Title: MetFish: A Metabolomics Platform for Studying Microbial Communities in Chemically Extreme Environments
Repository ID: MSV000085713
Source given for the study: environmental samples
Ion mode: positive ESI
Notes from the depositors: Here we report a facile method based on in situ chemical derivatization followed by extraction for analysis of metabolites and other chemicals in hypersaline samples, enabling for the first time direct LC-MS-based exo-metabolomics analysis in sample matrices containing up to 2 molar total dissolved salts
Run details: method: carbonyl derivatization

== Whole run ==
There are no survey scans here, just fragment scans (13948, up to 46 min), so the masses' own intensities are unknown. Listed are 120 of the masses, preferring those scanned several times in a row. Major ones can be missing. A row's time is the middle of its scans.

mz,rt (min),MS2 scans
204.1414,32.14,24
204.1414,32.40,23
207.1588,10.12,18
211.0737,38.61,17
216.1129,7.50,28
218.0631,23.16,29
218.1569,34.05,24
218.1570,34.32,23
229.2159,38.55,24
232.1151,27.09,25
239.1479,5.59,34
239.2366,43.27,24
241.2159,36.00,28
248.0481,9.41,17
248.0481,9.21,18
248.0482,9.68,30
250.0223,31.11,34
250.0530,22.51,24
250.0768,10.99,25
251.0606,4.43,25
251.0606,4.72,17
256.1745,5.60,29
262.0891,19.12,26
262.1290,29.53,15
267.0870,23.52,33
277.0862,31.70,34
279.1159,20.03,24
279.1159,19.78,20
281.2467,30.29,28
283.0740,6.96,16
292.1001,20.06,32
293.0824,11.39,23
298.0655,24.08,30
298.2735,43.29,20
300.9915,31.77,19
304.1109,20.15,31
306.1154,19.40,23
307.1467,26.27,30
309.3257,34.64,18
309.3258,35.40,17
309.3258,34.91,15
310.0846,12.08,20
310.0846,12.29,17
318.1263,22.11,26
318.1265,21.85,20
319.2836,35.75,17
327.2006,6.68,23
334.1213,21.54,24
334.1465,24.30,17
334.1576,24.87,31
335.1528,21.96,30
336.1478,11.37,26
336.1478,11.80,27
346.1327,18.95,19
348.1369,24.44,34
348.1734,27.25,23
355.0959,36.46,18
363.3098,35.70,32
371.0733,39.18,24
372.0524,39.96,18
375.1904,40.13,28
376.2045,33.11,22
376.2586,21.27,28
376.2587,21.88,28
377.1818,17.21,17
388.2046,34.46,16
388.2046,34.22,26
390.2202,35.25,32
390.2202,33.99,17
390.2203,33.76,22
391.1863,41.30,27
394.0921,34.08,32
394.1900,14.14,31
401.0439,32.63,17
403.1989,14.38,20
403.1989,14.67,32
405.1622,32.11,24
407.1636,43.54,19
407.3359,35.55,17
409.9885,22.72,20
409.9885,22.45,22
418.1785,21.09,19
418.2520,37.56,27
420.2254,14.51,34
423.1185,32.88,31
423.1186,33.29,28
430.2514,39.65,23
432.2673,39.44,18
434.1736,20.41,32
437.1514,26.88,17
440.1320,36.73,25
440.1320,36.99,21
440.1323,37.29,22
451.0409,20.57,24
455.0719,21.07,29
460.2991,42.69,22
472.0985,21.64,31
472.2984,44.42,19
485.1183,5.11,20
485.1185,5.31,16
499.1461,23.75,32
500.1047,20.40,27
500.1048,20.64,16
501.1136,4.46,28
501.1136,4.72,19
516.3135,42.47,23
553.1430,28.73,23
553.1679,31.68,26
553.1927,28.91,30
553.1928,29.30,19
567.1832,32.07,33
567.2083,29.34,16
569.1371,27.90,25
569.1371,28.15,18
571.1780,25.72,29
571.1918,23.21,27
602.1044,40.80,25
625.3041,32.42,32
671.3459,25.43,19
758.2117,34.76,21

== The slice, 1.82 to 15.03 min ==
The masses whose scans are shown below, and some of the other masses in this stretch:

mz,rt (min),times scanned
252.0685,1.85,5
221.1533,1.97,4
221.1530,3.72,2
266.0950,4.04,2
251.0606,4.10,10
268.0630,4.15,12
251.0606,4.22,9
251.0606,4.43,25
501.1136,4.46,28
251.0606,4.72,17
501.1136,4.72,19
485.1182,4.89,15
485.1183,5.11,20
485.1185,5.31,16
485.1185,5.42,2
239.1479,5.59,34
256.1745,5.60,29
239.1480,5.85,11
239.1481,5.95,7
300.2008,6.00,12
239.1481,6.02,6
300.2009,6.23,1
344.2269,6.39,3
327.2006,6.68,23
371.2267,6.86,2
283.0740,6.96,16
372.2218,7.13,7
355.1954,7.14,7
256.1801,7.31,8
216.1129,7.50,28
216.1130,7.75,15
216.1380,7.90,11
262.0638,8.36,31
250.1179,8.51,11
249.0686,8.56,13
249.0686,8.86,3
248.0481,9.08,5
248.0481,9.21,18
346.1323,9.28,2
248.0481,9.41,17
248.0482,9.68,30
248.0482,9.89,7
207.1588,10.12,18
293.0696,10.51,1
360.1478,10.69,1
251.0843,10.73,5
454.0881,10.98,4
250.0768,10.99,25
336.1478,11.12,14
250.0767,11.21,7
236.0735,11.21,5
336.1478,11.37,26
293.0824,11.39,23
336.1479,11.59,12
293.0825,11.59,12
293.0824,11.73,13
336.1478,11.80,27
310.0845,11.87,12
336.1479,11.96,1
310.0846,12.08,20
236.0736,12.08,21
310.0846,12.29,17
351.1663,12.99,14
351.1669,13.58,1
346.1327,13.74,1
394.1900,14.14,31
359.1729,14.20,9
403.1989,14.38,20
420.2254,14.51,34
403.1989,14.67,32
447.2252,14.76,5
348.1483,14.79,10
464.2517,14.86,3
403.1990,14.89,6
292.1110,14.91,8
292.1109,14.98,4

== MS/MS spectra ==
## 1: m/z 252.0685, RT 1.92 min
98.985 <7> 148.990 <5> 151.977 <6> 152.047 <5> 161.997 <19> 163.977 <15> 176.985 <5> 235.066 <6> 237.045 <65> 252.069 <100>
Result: Ion C12H14NO3S+, likely [M+H]+ of C12H13NO3S; structure open. Estimated probability 0.98. Likely class: Naphthalenes.
Possible structures for C12H13NO3S [M+H]+ (probability):
Dansyl acid, CN(C)c1cccc2c(S(=O)(=O)O)cccc12, p=0.50
5-(dimethylamino)-2-naphthalenesulfonic acid, CN(C)c1cccc2cc(S(=O)(=O)O)ccc12, p=0.04
other, p=0.46

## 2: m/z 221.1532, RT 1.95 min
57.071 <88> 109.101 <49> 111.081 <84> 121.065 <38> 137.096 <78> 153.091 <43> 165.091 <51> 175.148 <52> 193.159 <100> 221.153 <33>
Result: Ion formula C14H21O2+; adduct and structure open. Estimated probability 1.00.
Fragment ions:
m/z 221.153 C14H21O2+ precursor
m/z 193.159 C13H21O+
m/z 175.148 C13H19+
m/z 165.091 C10H13O2+
m/z 153.091 C9H13O2+
m/z 137.096 C9H13O+
m/z 121.065 C8H9O+
m/z 111.081 C7H11O+
m/z 109.101 C8H13+
m/z 57.071 C4H9+

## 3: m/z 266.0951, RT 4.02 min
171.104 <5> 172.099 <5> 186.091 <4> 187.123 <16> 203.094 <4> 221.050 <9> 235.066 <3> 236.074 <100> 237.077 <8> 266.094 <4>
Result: Ion formula probably C12H16N3O2S+.

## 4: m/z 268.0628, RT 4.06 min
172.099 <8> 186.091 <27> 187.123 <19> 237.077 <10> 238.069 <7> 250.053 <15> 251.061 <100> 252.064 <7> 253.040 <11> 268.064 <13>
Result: Ion C12H14NO4S+, likely [M+H]+ of C12H13NO4S; structure open. Estimated probability 0.94. Likely class: Naphthalenes.
Fragment ions:
m/z 268.064 C12H14NO4S+ precursor
m/z 250.053 C12H12NO3S+
m/z 186.091 C12H12NO+
Possible structures for C12H13NO4S [M+H]+ (probability):
6-(dimethylamino)-4-hydroxynaphthalene-2-sulfonic acid, CN(C)c1ccc2cc(S(=O)(=O)O)cc(O)c2c1, p=0.17
5-(dimethylamino)-1-hydroxynaphthalene-2-sulfonic acid, CN(C)c1cccc2c(O)c(S(=O)(=O)O)ccc12, p=0.17
other, p=0.66

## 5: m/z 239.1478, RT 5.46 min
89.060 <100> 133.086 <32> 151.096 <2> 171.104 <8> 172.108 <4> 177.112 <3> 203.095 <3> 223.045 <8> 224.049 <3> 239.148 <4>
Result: Likely pentaethylene glycol, OCCOCCOCCOCCOCCO (C10H22O6, [M+H]+). Estimated probability 0.88. Likely class: Organooxygen compounds.
Fragment ions:
m/z 239.148 C10H23O6+ precursor
m/z 133.086 C6H13O3+ from *CCOCCOCCO
m/z 89.060 C4H9O2+ from *CCOCCO
Possible structures for C10H22O6 [M+H]+ (probability):
pentaethylene glycol, OCCOCCOCCOCCOCCO, p=0.88
other, p=0.12

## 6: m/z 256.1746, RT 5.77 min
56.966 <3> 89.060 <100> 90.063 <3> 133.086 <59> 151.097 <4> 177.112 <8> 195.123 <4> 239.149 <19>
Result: This mass peaks at the same time as that of scan 5, and the two masses fit one molecule, C10H22O6, as [M+H]+ there and [M+NH4]+ here. pentaethylene glycol, OCCOCCOCCOCCOCCO; C10H22O6, [M+NH4]+. No standard was run. Estimated probability 0.91. Likely class: Organooxygen compounds.
Fragment ions:
m/z 239.149 C10H23O6+
m/z 177.112 C8H17O4+ from *CCOCCOCCOCCO
m/z 133.086 C6H13O3+ from *CCOCCOCCO
m/z 89.060 C4H9O2+ from *CCOCCO
Possible structures for C10H22O6 [M+NH4]+ (probability):
pentaethylene glycol, OCCOCCOCCOCCOCCO, p=0.91
other, p=0.09

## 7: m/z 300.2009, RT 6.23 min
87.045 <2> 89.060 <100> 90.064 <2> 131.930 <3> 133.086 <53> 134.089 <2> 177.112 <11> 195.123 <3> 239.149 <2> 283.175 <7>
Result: C12H26O7, [M+NH4]+: Hexaethylene glycol or an isomer (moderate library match). OCCOCCOCCOCCOCCOCCO. Compound class: Organooxygen compounds.
Fragment ions:
m/z 283.175 C12H27O7+
m/z 133.086 C6H13O3+
m/z 89.060 C4H9O2+
m/z 87.045 C4H7O2+

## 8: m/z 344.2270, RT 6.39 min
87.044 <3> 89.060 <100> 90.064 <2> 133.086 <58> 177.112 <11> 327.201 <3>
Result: heptaethylene glycol, OCCOCCOCCOCCOCCOCCOCCO; C14H30O8, [M+NH4]+. No standard was run. Estimated probability 0.96. Likely class: Organooxygen compounds.
Fragment ions:
m/z 177.112 C8H17O4+ from *CCOCCOCCOCCO
m/z 133.086 C6H13O3+ from *CCOCCOCCO
m/z 89.060 C4H9O2+ from *CCOCCO
Possible structures for C14H30O8 [M+NH4]+ (probability):
heptaethylene glycol, OCCOCCOCCOCCOCCOCCOCCO, p=0.96
other, p=0.04

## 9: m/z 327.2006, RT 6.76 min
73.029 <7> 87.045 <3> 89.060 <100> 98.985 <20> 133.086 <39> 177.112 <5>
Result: heptaethylene glycol, OCCOCCOCCOCCOCCOCCOCCO; C14H30O8, [M+H]+. No standard was run. Estimated probability 0.99. Likely class: Organooxygen compounds.
Fragment ions:
m/z 177.112 C8H17O4+ from *CCOCCOCCOCCO
m/z 133.086 C6H13O3+ from *CCOCCOCCO
m/z 89.060 C4H9O2+ from *CCOCCO
m/z 73.029 C3H5O2+
Possible structures for C14H30O8 [M+H]+ (probability):
heptaethylene glycol, OCCOCCOCCOCCOCCOCCOCCO, p=0.99
other, p=0.01

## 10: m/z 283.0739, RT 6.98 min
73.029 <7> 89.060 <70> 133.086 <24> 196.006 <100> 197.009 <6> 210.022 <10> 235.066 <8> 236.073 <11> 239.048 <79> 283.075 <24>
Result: Ion formula probably C12H15N2O4S+. Estimated probability 0.53.
Fragment ions:
m/z 283.075 C12H15N2O4S+ precursor
m/z 239.048 C10H11N2O3S+
m/z 210.022 C9H8NO3S+
m/z 196.006 C8H6NO3S+
m/z 89.060 C4H9O2+
m/z 73.029 C3H5O2+

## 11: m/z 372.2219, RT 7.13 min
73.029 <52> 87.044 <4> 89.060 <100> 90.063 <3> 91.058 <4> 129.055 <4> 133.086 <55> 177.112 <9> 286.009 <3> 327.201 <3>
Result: Ion C15H34NO9+, likely [M+NH4]+ of C15H30O9; structure open. Estimated probability 0.98. Likely class: Carboxylic acids and derivatives.
Fragment ions:
m/z 177.112 C8H17O4+
m/z 133.086 C6H13O3+
m/z 129.055 C6H9O3+
m/z 89.060 C4H9O2+
m/z 73.029 C3H5O2+
Possible structures for C15H30O9 [M+NH4]+ (probability):
O=COCCOCCOCCOCCOCCOCCOCCO (in silico), p=0.22
O=C(O)CCOCCOCCOCCOCCOCCOCCO, p=0.05
other, p=0.73

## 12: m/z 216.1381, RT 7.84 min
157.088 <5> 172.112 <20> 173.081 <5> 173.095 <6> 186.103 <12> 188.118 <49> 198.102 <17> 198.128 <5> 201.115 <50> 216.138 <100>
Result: Ion C14H18NO+, likely [M+H]+ of C14H17NO; structure open. Estimated probability 0.90.
Fragment ions:
m/z 216.138 C14H18NO+ precursor
m/z 198.128 C14H16N+
m/z 173.095 C12H13O+
m/z 172.112 C12H14N+

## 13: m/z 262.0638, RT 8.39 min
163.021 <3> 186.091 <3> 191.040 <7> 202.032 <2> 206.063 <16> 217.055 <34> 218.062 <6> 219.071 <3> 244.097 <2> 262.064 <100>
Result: Ion formula C12H12N3O2S+; adduct and structure open. Another ion of the same compound would help confirm this.

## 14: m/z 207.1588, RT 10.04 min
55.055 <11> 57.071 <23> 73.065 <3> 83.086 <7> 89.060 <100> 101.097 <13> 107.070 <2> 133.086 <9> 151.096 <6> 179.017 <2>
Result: Triethylene glycol monobutyl ether, CCCCOCCOCCOCCO; C10H22O4, [M+H]+. No standard was run. Estimated probability 0.91. Likely class: Organooxygen compounds.
Fragment ions:
m/z 151.096 C6H15O4+ from *OCCOCCOCCO
m/z 133.086 C6H13O3+ from *CCOCCOCCO
m/z 101.097 C6H13O+ from *CCOCCCC
m/z 89.060 C4H9O2+ from *CCOCCO
m/z 83.086 C6H11+
m/z 57.071 C4H9+ from *CCCC
m/z 55.055 C4H7+
Possible structures for C10H22O4 [M+H]+ (probability):
Triethylene glycol monobutyl ether, CCCCOCCOCCOCCO, p=0.91
other, p=0.09

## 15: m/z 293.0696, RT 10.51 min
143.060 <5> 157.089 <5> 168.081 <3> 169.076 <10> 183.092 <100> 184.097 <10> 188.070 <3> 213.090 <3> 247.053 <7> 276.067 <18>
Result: Ion C12H13N4O3S+, likely [M+H]+ of C12H12N4O3S; structure open. Some main peaks are unassigned, so the spectrum may be mixed.

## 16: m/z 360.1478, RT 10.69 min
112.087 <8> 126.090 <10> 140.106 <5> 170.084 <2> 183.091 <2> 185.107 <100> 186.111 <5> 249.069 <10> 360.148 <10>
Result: Not annotated.

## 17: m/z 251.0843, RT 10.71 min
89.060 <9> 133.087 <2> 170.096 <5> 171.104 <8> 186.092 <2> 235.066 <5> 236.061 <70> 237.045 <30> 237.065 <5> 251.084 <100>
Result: [M+H]+ of C12H14N2O2S: Dansylamide, CN(C)c1cccc2c(S(N)(=O)=O)cccc12, or an isomer much like it. Estimated probability 0.97. Likely class: Naphthalenes.
Fragment ions:
m/z 251.084 C12H15N2O2S+ precursor
m/z 170.096 C12H12N+
Possible structures for C12H14N2O2S [M+H]+ (probability):
Dansylamide, CN(C)c1cccc2c(S(N)(=O)=O)cccc12, p=0.37
other, p=0.63

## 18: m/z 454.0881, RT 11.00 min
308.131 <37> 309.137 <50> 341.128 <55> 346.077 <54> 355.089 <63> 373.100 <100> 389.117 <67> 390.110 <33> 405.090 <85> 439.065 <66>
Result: Candidate ion formulas, none certain: C22H20N3O4S2+, score 0.24.

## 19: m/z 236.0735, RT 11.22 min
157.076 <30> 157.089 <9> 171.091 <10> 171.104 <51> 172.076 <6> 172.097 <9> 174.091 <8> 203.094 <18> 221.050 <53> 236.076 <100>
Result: Ion formula C12H14NO2S+; adduct and structure open. Estimated probability 0.91. Likely class: Naphthalenes. Possibly formed in the source.
Fragment ions:
m/z 236.076 C12H14NO2S+ precursor
m/z 172.076 C11H10NO+

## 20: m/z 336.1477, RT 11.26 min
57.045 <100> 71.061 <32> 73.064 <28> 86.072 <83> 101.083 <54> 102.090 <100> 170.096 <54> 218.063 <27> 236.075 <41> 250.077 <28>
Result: Ion formula probably C15H22N5O2S+. Estimated probability 0.76.
Fragment ions:
m/z 250.077 C10H12N5OS+
m/z 236.075 C12H14NO2S+
m/z 218.063 C12H12NOS+
m/z 170.096 C12H12N+
m/z 86.072 C3H8N3+
m/z 73.064 C4H9O+
m/z 71.061 C3H7N2+
m/z 57.045 C2H5N2+

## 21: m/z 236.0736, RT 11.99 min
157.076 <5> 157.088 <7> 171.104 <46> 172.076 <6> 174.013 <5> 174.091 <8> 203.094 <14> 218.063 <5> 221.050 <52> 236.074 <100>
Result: Ion formula C12H14NO2S+; adduct and structure open. Estimated probability 1.00. Likely class: Naphthalenes. Possibly formed in the source.
Fragment ions:
m/z 236.074 C12H14NO2S+ precursor
m/z 218.063 C12H12NOS+
m/z 172.076 C11H10NO+

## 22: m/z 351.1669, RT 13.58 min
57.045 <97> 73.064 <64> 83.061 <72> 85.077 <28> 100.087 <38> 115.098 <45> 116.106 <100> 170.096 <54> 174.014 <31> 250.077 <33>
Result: Ion formula probably C16H24N5O2S+. The selected precursor is its M+1 isotope peak. Estimated probability 0.69.

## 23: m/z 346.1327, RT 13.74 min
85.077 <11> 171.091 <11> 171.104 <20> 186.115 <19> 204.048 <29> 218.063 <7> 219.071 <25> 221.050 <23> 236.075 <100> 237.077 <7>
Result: Candidate ion formulas, none certain: C16H20N5O2S+, score 0.25. Fragments with one fitting formula: 85.077 C4H9N2+.

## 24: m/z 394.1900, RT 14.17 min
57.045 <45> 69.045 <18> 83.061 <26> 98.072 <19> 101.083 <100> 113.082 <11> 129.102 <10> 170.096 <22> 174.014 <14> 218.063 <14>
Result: Fragments with one fitting formula: 69.045 C3H5N2+, 57.045 C2H5N2+.

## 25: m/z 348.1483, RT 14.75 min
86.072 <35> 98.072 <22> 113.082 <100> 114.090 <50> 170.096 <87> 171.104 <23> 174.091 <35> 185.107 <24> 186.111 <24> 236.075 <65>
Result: Ion C16H22N5O2S+, likely [M+H]+ of C16H21N5O2S; structure open. Estimated probability 0.70.
Fragment ions:
m/z 236.075 C12H14NO2S+
m/z 185.107 C12H13N2+
m/z 170.096 C12H12N+
m/z 113.082 C4H9N4+
m/z 98.072 C4H8N3+
m/z 86.072 C3H8N3+
Possible structures for C16H21N5O2S [M+H]+ (probability):
CN(C)c1cccc2c(S(=O)(=O)CNNC3=NCCN3)cccc12 (in silico), p=0.08
CN(C)c1cccc2c(S(=O)(=O)N(C)NC3=NCCN3)cccc12 (in silico), p=0.07
other, p=0.85

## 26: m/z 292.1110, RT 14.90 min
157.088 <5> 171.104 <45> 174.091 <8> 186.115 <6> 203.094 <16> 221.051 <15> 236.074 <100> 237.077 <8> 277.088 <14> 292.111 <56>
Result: [M+H]+ of C14H17N3O2S; best candidate, uncertain: CC=NNS(=O)(=O)c1cccc2c(N(C)C)cccc12. Estimated probability 0.57. Likely class: Naphthalenes.
Fragment ions:
m/z 292.111 C14H18N3O2S+ precursor
m/z 236.074 C12H14NO2S+
Possible structures for C14H17N3O2S [M+H]+ (probability):
CC=NNS(=O)(=O)c1cccc2c(N(C)C)cccc12, p=0.57
other, p=0.43

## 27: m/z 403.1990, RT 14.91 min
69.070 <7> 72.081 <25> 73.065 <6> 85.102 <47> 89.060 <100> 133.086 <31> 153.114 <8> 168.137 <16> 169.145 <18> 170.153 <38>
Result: Tentatively CCCCCCOCCOCCOCCOCCOCCOS(=O)(=O)O or a related isomer (C16H34O9S, [M+H]+). Estimated probability 0.52. Likely class: Organic sulfuric acids and derivatives.
Fragment ions:
m/z 133.086 C6H13O3+
m/z 89.060 C4H9O2+
m/z 85.102 C6H13+
m/z 73.065 C4H9O+
m/z 69.070 C5H9+
Possible structures for C16H34O9S [M+H]+ (probability):
CCCCCCOCCOCCOCCOCCOCCOS(=O)(=O)O, p=0.39
other, p=0.61

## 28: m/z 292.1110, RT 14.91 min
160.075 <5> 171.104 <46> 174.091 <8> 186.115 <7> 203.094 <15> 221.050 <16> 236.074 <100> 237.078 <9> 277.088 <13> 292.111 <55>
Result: [M+H]+ of C14H17N3O2S; best candidate, uncertain: CC=NNS(=O)(=O)c1cccc2c(N(C)C)cccc12. Estimated probability 0.57. Likely class: Naphthalenes.
Fragment ions:
m/z 292.111 C14H18N3O2S+ precursor
m/z 236.074 C12H14NO2S+
m/z 160.075 C10H10NO+
Possible structures for C14H17N3O2S [M+H]+ (probability):
CC=NNS(=O)(=O)c1cccc2c(N(C)C)cccc12, p=0.57
other, p=0.43

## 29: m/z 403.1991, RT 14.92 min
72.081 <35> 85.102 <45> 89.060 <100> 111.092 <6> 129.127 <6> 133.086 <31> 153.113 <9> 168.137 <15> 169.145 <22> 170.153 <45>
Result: [M+H]+ of C16H34O9S; best candidate, uncertain: CCCCCCOCCOCCOCCOCCOCCOS(=O)(=O)O. Estimated probability 0.65. Likely class: Organic sulfuric acids and derivatives. This scan alone may not settle the call.
Fragment ions:
m/z 133.086 C6H13O3+
m/z 129.127 C8H17O+
m/z 89.060 C4H9O2+
m/z 85.102 C6H13+
Possible structures for C16H34O9S [M+H]+ (probability):
CCCCCCOCCOCCOCCOCCOCCOS(=O)(=O)O, p=0.65
other, p=0.35

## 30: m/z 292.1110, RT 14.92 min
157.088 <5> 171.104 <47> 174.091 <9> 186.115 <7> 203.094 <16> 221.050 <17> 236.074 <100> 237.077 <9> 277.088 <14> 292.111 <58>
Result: [M+H]+ of C14H17N3O2S; best candidate, uncertain: CC=NNS(=O)(=O)c1cccc2c(N(C)C)cccc12. Estimated probability 0.57. Likely class: Naphthalenes.
Fragment ions:
m/z 292.111 C14H18N3O2S+ precursor
m/z 236.074 C12H14NO2S+
Possible structures for C14H17N3O2S [M+H]+ (probability):
CC=NNS(=O)(=O)c1cccc2c(N(C)C)cccc12, p=0.57
other, p=0.43

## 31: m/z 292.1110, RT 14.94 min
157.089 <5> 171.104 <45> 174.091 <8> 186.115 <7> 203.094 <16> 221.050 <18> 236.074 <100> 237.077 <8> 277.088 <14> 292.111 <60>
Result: [M+H]+ of C14H17N3O2S; best candidate, uncertain: CC=NNS(=O)(=O)c1cccc2c(N(C)C)cccc12. Estimated probability 0.57. Likely class: Naphthalenes.
Fragment ions:
m/z 292.111 C14H18N3O2S+ precursor
m/z 236.074 C12H14NO2S+
Possible structures for C14H17N3O2S [M+H]+ (probability):
CC=NNS(=O)(=O)c1cccc2c(N(C)C)cccc12, p=0.57
other, p=0.43

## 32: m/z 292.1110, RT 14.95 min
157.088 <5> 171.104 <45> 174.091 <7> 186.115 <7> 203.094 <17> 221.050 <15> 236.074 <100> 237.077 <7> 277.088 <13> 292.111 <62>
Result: [M+H]+ of C14H17N3O2S; best candidate, uncertain: CC=NNS(=O)(=O)c1cccc2c(N(C)C)cccc12. Estimated probability 0.57. Likely class: Naphthalenes.
Fragment ions:
m/z 292.111 C14H18N3O2S+ precursor
m/z 236.074 C12H14NO2S+
Possible structures for C14H17N3O2S [M+H]+ (probability):
CC=NNS(=O)(=O)c1cccc2c(N(C)C)cccc12, p=0.57
other, p=0.43

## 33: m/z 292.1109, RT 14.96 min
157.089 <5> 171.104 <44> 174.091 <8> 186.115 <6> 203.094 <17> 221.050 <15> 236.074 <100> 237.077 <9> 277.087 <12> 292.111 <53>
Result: [M+H]+ of C14H17N3O2S; best candidate, uncertain: CC=NNS(=O)(=O)c1cccc2c(N(C)C)cccc12. Estimated probability 0.57. Likely class: Naphthalenes.
Fragment ions:
m/z 292.111 C14H18N3O2S+ precursor
m/z 236.074 C12H14NO2S+
Possible structures for C14H17N3O2S [M+H]+ (probability):
CC=NNS(=O)(=O)c1cccc2c(N(C)C)cccc12, p=0.57
other, p=0.43

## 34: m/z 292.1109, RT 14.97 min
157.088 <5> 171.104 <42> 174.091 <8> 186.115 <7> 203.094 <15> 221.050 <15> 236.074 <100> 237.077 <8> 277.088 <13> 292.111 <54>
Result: [M+H]+ of C14H17N3O2S; best candidate, uncertain: CC=NNS(=O)(=O)c1cccc2c(N(C)C)cccc12. Estimated probability 0.57. Likely class: Naphthalenes.
Fragment ions:
m/z 292.111 C14H18N3O2S+ precursor
m/z 236.074 C12H14NO2S+
Possible structures for C14H17N3O2S [M+H]+ (probability):
CC=NNS(=O)(=O)c1cccc2c(N(C)C)cccc12, p=0.57
other, p=0.43

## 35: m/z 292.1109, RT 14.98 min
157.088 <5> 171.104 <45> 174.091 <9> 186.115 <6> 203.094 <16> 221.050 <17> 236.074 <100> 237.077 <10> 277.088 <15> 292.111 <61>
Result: [M+H]+ of C14H17N3O2S; best candidate, uncertain: CC=NNS(=O)(=O)c1cccc2c(N(C)C)cccc12. Estimated probability 0.57. Likely class: Naphthalenes.
Fragment ions:
m/z 292.111 C14H18N3O2S+ precursor
m/z 236.074 C12H14NO2S+
Possible structures for C14H17N3O2S [M+H]+ (probability):
CC=NNS(=O)(=O)c1cccc2c(N(C)C)cccc12, p=0.57
other, p=0.43

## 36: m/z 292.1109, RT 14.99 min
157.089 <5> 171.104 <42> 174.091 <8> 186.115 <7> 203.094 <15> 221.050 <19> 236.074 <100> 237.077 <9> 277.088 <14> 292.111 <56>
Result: [M+H]+ of C14H17N3O2S; best candidate, uncertain: CC=NNS(=O)(=O)c1cccc2c(N(C)C)cccc12. Estimated probability 0.57. Likely class: Naphthalenes.
Fragment ions:
m/z 292.111 C14H18N3O2S+ precursor
m/z 236.074 C12H14NO2S+
Possible structures for C14H17N3O2S [M+H]+ (probability):
CC=NNS(=O)(=O)c1cccc2c(N(C)C)cccc12, p=0.57
other, p=0.43

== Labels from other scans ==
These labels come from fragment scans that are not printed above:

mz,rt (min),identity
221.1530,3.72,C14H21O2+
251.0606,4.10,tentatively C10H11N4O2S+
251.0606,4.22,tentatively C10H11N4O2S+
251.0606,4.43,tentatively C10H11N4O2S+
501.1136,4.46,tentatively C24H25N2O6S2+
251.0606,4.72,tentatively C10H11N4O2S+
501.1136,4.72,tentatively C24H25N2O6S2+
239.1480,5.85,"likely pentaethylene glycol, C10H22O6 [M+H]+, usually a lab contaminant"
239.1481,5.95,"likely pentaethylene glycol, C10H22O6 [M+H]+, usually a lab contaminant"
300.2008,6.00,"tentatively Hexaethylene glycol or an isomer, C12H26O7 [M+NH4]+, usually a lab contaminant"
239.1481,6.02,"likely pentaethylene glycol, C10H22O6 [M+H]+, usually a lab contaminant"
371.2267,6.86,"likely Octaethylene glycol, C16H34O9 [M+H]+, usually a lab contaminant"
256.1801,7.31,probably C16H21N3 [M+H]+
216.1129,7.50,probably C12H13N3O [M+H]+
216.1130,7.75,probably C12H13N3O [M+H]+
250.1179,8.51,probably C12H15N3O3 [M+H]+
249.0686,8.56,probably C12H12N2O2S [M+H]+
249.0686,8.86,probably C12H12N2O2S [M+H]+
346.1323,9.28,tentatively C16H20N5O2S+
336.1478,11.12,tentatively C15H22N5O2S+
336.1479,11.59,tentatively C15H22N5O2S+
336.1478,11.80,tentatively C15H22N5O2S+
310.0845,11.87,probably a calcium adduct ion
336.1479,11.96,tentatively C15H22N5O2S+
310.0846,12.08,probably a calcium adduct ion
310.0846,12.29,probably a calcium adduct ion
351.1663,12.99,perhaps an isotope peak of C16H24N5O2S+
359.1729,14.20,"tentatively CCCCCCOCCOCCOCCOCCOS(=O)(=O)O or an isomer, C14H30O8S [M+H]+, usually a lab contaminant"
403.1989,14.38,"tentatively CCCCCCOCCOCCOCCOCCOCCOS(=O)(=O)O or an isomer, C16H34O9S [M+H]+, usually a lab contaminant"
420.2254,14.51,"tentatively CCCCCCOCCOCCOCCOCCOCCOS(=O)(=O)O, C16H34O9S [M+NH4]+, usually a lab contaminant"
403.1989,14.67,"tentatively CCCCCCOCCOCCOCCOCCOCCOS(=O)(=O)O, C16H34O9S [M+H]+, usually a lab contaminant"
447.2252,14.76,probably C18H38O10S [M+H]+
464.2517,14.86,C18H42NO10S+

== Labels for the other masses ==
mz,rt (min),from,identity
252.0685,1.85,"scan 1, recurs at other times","probably C12H13NO3S [M+H]+ (perhaps background, or a peak's tail)"
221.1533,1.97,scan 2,C14H21O2+
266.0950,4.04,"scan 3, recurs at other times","tentatively C12H16N3O2S+ (perhaps background, or a peak's tail)"
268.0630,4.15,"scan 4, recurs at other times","probably C12H13NO4S [M+H]+ (perhaps background, or a peak's tail)"
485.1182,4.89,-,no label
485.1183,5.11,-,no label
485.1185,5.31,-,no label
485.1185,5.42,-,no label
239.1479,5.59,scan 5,"likely pentaethylene glycol, C10H22O6 [M+H]+, usually a lab contaminant"
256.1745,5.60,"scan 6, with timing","probably [M+NH4]+ of the molecule that gives 239.1479 (likely pentaethylene glycol), usually a lab contaminant"
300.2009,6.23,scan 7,"tentatively Hexaethylene glycol or an isomer, C12H26O7 [M+NH4]+, usually a lab contaminant"
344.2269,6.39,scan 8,"heptaethylene glycol, C14H30O8 [M+NH4]+, usually a lab contaminant"
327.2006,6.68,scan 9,"heptaethylene glycol, C14H30O8 [M+H]+, usually a lab contaminant"
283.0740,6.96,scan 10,tentatively C12H15N2O4S+
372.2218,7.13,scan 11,probably C15H30O9 [M+NH4]+
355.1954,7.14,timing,probably [M+H]+ of the molecule that gives 372.2218 (C15H30O9)
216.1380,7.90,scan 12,probably C14H17NO [M+H]+
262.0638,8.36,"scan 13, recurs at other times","probably C12H12N3O2S+ (perhaps background, or a peak's tail)"
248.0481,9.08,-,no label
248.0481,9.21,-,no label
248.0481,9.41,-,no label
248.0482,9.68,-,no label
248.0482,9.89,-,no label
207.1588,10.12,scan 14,"Triethylene glycol monobutyl ether, C10H22O4 [M+H]+, usually a lab contaminant"
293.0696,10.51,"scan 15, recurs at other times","probably C12H12N4O3S [M+H]+ (the spectrum may be mixed) (perhaps background, or a peak's tail)"
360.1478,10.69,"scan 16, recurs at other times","no label (perhaps background, or a peak's tail)"
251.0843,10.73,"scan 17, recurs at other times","Dansylamide or an isomer, C12H14N2O2S [M+H]+ (perhaps background, or a peak's tail)"
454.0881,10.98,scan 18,no label
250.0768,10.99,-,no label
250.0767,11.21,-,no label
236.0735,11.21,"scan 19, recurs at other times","C12H14NO2S+ (perhaps background, or a peak's tail)"
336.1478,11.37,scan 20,tentatively C15H22N5O2S+
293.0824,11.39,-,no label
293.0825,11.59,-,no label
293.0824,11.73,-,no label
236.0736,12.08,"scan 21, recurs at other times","C12H14NO2S+ (perhaps background, or a peak's tail)"
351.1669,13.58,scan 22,perhaps an isotope peak of C16H24N5O2S+
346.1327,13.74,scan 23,no label
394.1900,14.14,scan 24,no label
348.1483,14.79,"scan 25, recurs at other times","probably C16H21N5O2S [M+H]+ (perhaps background, or a peak's tail)"
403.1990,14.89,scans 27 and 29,"tentatively CCCCCCOCCOCCOCCOCCOCCOS(=O)(=O)O or an isomer, C16H34O9S [M+H]+, usually a lab contaminant"
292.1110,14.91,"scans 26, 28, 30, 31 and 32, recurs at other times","tentatively CC=NNS(=O)(=O)c1cccc2c(N(C)C)cccc12, C14H17N3O2S [M+H]+ (perhaps background, or a peak's tail)"
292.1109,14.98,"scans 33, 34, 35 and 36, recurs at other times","tentatively CC=NNS(=O)(=O)c1cccc2c(N(C)C)cccc12, C14H17N3O2S [M+H]+ (perhaps background, or a peak's tail)"

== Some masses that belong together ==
- At 5.59 min, 2 masses probably come from one molecule, likely pentaethylene glycol (C10H22O6), usually a lab contaminant: 239.1479 [M+H]+ and 256.1745 [M+NH4]+.
- At 7.13 min, 2 masses probably come from one molecule, C15H30O9: 372.2218 [M+NH4]+ and 355.1954 [M+H]+.